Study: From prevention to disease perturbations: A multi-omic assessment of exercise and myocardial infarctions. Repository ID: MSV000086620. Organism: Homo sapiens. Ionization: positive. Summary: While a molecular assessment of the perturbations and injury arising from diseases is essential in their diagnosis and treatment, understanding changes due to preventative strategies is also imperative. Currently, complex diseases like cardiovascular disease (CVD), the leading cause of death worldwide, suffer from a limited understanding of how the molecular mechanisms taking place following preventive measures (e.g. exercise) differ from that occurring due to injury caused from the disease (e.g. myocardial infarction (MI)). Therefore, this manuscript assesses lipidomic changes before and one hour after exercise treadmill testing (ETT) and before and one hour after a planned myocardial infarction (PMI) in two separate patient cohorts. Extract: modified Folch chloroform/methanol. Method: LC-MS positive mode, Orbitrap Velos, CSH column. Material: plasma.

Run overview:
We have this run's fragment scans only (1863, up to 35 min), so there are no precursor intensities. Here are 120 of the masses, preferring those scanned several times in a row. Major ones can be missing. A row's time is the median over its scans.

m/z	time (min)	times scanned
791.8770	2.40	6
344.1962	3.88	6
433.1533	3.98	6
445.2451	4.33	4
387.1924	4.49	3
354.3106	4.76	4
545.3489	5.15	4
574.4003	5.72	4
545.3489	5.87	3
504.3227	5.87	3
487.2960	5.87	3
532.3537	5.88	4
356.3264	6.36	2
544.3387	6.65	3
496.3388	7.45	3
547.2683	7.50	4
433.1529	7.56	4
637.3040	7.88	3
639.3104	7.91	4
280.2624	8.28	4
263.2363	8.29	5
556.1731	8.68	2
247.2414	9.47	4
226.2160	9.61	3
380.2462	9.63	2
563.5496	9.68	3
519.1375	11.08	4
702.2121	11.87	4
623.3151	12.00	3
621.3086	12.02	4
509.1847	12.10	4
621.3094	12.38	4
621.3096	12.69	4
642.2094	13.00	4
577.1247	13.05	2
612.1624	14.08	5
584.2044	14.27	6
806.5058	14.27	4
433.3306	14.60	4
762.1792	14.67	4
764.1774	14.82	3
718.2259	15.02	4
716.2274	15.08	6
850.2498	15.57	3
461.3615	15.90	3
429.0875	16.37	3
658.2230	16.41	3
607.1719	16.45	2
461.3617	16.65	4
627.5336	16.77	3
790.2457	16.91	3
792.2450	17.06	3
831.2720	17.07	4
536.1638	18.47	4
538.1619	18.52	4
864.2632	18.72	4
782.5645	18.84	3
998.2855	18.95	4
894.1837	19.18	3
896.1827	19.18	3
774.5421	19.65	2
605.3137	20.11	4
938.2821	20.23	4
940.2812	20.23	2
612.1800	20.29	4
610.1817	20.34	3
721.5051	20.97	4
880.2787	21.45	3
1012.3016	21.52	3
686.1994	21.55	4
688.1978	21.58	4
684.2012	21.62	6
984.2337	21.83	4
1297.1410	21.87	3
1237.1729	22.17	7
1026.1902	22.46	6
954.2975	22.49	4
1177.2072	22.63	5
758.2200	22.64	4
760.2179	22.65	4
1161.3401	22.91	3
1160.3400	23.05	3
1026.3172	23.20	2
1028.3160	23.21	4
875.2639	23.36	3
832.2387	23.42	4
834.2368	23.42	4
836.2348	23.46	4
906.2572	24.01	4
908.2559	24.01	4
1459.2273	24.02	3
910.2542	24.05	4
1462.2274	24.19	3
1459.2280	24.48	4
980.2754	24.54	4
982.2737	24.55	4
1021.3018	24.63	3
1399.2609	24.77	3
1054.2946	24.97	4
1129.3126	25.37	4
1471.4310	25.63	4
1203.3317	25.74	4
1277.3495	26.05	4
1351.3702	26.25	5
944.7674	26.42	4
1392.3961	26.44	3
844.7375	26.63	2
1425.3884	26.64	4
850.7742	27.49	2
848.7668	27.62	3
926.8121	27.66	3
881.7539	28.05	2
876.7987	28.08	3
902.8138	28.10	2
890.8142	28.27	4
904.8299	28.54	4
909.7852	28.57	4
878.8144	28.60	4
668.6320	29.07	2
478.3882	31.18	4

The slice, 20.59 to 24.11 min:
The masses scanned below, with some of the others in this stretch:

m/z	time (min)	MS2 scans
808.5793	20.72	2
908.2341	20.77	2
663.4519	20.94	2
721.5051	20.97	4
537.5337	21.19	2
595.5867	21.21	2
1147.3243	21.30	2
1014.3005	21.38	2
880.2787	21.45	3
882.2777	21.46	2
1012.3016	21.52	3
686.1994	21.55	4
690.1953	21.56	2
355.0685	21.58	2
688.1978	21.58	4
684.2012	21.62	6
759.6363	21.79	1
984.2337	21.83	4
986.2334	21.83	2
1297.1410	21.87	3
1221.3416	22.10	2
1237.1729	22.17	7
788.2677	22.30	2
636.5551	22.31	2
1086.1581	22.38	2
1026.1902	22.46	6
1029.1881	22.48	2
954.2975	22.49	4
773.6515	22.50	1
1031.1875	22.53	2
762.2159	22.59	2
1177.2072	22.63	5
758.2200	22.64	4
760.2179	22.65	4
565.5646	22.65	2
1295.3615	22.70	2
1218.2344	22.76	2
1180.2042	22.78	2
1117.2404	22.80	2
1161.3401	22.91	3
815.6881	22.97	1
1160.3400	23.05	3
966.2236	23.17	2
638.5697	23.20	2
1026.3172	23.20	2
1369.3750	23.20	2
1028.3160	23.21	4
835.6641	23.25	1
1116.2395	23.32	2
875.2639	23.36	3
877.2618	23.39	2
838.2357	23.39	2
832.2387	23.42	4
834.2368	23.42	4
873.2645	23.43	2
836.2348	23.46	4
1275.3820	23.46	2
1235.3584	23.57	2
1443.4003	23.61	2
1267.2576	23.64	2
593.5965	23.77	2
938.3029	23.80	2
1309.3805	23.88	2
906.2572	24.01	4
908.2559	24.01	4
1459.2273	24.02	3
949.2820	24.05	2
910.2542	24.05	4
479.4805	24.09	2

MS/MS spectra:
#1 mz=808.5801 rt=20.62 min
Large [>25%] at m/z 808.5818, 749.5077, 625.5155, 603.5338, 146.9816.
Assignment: Ion formula probably C44H84NNaO8P+. (p = 0.64).
Peak assignments: 146.9816: C2H5NaO4P+; 749.5077: C41H75NaO8P+ (C3H9N lost); 808.5818: precursor

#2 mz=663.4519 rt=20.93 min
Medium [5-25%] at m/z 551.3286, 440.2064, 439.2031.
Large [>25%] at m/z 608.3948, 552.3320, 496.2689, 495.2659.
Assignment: [M+H]+ of C42H63O4P, probably Tris(2,4-di-tert-butylphenyl)phosphate, CC(C)(C)c1ccc(OP(=O)(Oc2ccc(C(C)(C)C)cc2C(C)(C)C)Oc2ccc(C(C)(C)C)cc2C(C)(C)C)c(C(C)(C)C)c1.

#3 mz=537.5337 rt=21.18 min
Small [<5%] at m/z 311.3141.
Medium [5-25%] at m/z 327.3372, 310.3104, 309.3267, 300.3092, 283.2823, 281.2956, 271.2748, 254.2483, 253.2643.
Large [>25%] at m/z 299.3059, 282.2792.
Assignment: Tentatively N-[2-(hexadecanoylamino)ethyl]hexadecanamide, CCCCCCCCCCCCCCCC(=O)NCCNC(=O)CCCCCCCCCCCCCCC or a related isomer (C34H68N2O2, [M+H]+). (p = 0.56).
Peak assignments: 253.2643: C16H33N2+; 254.2483: C16H32NO+; 271.2748: C16H35N2O+; 281.2956: C18H37N2+; 282.2792: C18H36NO+; 299.3059: C18H39N2O+; 309.3267: C20H41N2+; 310.3104: C20H40NO+; 327.3372: C20H43N2O+

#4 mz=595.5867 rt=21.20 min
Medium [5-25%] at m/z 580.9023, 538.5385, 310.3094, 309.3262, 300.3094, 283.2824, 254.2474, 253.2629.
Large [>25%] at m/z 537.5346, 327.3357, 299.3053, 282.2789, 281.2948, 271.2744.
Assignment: Candidate ion formulas, none certain: C36H75N4O2+ 0.34.

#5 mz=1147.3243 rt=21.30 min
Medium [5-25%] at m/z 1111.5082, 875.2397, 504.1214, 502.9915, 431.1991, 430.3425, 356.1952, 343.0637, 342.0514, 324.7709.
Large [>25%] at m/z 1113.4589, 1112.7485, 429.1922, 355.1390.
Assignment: Ion formula probably C54H60NaO26+. Much of the strong signal is not assigned to this ion.

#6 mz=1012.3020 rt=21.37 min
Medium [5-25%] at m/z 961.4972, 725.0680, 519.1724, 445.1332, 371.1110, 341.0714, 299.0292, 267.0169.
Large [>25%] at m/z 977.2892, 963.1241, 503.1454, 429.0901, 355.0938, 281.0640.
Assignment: Reads as siloxane background ion. This scan alone may not settle the call. (p = 0.93)

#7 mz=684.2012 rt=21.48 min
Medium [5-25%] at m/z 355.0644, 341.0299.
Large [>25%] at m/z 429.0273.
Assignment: Reads as siloxane background ion. This scan alone may not settle the call. (p = 0.93)

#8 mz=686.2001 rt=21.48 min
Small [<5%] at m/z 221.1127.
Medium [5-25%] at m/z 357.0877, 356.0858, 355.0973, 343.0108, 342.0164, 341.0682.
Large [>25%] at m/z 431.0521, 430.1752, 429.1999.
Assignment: Reads as siloxane background ion. This scan alone may not settle the call. (p = 0.93)

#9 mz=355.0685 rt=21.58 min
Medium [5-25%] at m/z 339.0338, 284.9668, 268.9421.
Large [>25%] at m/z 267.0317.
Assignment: Reads as siloxane background ion. This scan alone may not settle the call. (p = 0.93)

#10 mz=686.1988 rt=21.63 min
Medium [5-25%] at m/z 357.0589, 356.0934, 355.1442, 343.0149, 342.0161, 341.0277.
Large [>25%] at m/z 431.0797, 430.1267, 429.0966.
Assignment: Reads as siloxane background ion. This scan alone may not settle the call. (p = 0.93)

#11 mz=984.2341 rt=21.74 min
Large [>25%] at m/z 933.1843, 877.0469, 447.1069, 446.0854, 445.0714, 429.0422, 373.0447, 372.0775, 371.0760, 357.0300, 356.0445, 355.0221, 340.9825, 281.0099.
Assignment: Reads as siloxane background ion. This scan alone may not settle the call. (p = 0.93)

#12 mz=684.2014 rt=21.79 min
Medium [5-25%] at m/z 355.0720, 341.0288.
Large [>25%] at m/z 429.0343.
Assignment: Reads as siloxane background ion. This scan alone may not settle the call. (p = 0.93)

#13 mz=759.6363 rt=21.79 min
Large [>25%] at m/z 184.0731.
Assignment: [M+H]+ of SM 38:1;O2, C43H87N2O6P (rule-based lipid annotation). Sum composition; the individual chains are not resolved.
Peak assignments: 184.0731: C5H15NO4P+

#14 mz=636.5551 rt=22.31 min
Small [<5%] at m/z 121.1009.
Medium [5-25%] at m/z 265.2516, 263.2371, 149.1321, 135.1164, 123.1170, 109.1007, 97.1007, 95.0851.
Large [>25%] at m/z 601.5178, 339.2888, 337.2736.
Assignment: [M+NH4]+ of DG 18:1_18:2, C39H70O5 (rule-based lipid annotation).
Peak assignments: 95.0851: C7H11+; 97.1007: C7H13+; 109.1007: C8H13+; 121.1009: C9H13+; 123.1170: C9H15+; 135.1164: C10H15+; 149.1321: C11H17+; 263.2371: C18H31O+; 265.2516: C18H33O+; 337.2736: C21H37O3+; 339.2888: C21H39O3+; 601.5178: C39H69O4+ (H2O + NH3 lost)

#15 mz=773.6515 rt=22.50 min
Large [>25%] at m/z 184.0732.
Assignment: Lipid SM 39:1;O2 (C44H89N2O6P, [M+H]+); chains and positions are not fixed. (p = 0.92).
Peak assignments: 184.0732: C5H15NO4P+

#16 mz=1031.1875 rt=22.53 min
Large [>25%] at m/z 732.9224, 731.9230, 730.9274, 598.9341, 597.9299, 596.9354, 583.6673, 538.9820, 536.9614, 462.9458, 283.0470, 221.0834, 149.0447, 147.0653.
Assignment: Unknown.

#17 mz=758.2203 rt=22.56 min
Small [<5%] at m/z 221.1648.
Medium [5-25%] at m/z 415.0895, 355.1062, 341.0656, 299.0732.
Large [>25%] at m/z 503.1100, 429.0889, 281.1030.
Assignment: Reads as siloxane background ion. This scan alone may not settle the call. (p = 0.93)

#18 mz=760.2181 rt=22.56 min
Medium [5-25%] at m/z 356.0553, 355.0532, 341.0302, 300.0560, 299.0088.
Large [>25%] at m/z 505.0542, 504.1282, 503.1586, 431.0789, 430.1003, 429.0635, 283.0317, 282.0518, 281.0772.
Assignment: Reads as siloxane background ion. This scan alone may not settle the call. (p = 0.93)

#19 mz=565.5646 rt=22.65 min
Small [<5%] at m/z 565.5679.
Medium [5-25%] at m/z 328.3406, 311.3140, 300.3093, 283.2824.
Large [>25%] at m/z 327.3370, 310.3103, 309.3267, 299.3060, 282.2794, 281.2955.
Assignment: Likely N-[2-(hexadecanoylamino)ethyl]octadecanamide, CCCCCCCCCCCCCCCCCC(=O)NCCNC(=O)CCCCCCCCCCCCCCC or a close isomer (C36H72N2O2, [M+H]+). (p = 0.73).
Peak assignments: 281.2955: C18H37N2+; 282.2794: C18H36NO+; 299.3060: C18H39N2O+; 309.3267: C20H41N2+; 310.3103: C20H40NO+; 327.3370: C20H43N2O+; 565.5679: precursor

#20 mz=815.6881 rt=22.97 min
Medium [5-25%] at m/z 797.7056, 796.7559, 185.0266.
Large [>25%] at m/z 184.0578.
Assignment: Ion formula probably C47H94N2O6P+. What was isolated is the M+2 isotope of that ion.

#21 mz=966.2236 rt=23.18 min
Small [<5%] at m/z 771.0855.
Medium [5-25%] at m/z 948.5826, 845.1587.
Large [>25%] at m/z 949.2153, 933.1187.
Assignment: Reads as siloxane background ion. This scan alone may not settle the call. (p = 0.93)

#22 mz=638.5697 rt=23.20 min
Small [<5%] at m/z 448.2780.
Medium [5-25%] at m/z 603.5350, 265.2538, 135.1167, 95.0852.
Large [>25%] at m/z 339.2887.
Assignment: Level 3: DG 18:1_18:1 | C39H72O5 | [M+NH4]+.
Peak assignments: 95.0852: C7H11+; 135.1167: C10H15+; 339.2887: C21H39O3+; 603.5350: C39H71O4+ (H2O + NH3 lost)

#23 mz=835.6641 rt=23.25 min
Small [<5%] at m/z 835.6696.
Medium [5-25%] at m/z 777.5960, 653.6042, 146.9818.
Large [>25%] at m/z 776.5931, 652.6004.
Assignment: Lipid SM 42:2;O2 (C47H93N2O6P, [M+Na]+); chains and positions are not fixed. (p = 0.92).
Peak assignments: 146.9818: C2H5NaO4P+; 776.5931: C44H84NNaO6P+ (C3H9N lost); 835.6696: precursor

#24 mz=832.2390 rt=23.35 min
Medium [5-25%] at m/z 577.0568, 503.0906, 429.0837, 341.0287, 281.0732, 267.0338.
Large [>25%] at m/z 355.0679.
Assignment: Reads as siloxane background ion. This scan alone may not settle the call. (p = 0.93)

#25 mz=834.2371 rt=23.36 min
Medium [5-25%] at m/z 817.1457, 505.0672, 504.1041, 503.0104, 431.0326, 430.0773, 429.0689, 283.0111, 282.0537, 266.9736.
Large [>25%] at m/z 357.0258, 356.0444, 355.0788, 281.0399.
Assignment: Reads as siloxane background ion. This scan alone may not settle the call. (p = 0.93)

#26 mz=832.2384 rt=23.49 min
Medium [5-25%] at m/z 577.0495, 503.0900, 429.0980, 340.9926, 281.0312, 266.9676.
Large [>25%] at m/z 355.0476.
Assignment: Reads as siloxane background ion. This scan alone may not settle the call. (p = 0.93)

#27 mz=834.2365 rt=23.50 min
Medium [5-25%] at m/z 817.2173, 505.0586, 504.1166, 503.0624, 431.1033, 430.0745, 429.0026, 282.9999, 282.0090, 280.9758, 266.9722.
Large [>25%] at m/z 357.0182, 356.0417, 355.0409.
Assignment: Reads as siloxane background ion. This scan alone may not settle the call. (p = 0.93)

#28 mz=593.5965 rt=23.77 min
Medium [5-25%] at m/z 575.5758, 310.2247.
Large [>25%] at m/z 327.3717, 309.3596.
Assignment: Ion formula probably C38H77N2O2+. This scan alone may not settle the call. Much of the strong signal is not assigned to this ion.

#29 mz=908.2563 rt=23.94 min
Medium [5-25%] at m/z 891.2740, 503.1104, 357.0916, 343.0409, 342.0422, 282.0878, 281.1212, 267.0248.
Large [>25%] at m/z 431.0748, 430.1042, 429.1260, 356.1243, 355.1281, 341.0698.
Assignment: Reads as siloxane background ion. This scan alone may not settle the call. (p = 0.93)

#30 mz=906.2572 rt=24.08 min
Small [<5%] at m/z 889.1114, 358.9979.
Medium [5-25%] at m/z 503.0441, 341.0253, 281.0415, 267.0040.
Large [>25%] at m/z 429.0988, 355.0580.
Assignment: Reads as siloxane background ion. This scan alone may not settle the call. (p = 0.93)

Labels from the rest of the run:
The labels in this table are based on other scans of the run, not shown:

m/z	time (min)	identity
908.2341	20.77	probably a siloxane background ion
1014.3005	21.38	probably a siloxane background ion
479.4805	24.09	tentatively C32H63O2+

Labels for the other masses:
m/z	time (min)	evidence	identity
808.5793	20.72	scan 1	tentatively C44H84NNaO8P+
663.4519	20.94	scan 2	likely Tris(2,4-di-tert-butylphenyl)phosphate, C42H63O4P [M+H]+, usually a lab contaminant
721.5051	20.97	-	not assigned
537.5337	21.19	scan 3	tentatively N-[2-(hexadecanoylamino)ethyl]hexadecanamide or an isomer, C34H68N2O2 [M+H]+, usually a lab contaminant
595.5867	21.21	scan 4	not assigned
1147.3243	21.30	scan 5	tentatively C54H60NaO26+ (the spectrum may be mixed)
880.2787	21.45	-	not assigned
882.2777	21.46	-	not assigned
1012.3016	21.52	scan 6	probably a siloxane background ion
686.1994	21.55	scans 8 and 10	probably a siloxane background ion
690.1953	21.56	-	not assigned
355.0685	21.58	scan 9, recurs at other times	probably a siloxane background ion (perhaps background, or a peak's tail)
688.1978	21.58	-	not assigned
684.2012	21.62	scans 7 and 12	probably a siloxane background ion
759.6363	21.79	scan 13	SM 38:1;O2, C43H87N2O6P [M+H]+
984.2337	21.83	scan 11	probably a siloxane background ion
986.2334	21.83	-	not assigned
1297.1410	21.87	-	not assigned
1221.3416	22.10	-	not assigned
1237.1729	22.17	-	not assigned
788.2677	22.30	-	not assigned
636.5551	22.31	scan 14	DG 18:1_18:2, C39H70O5 [M+NH4]+
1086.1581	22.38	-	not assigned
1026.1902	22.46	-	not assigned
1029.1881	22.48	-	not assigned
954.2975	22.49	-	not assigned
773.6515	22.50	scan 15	SM 39:1;O2, C44H89N2O6P [M+H]+
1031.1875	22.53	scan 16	not assigned
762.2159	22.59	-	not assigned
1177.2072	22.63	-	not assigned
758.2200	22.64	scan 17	probably a siloxane background ion
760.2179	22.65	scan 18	probably a siloxane background ion
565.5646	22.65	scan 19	likely N-[2-(hexadecanoylamino)ethyl]octadecanamide or an isomer, C36H72N2O2 [M+H]+, usually a lab contaminant
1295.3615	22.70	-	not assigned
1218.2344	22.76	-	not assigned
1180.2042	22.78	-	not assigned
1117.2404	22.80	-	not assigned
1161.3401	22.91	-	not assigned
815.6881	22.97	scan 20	perhaps an isotope peak of C47H94N2O6P+
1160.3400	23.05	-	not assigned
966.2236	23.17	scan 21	probably a siloxane background ion
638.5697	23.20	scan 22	DG 18:1_18:1, C39H72O5 [M+NH4]+
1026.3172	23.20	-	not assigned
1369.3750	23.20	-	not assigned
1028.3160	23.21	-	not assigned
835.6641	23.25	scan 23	SM 42:2;O2, C47H93N2O6P [M+Na]+
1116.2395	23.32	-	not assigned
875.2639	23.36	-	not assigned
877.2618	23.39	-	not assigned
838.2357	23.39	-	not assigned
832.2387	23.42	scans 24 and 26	probably a siloxane background ion
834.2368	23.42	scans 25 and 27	probably a siloxane background ion
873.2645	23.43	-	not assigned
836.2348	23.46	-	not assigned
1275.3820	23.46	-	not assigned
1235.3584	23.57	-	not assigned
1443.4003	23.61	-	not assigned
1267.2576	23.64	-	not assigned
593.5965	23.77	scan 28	tentatively C38H77N2O2+ (the spectrum may be mixed)
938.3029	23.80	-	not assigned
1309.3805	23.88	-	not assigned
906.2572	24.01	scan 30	probably a siloxane background ion
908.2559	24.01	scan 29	probably a siloxane background ion
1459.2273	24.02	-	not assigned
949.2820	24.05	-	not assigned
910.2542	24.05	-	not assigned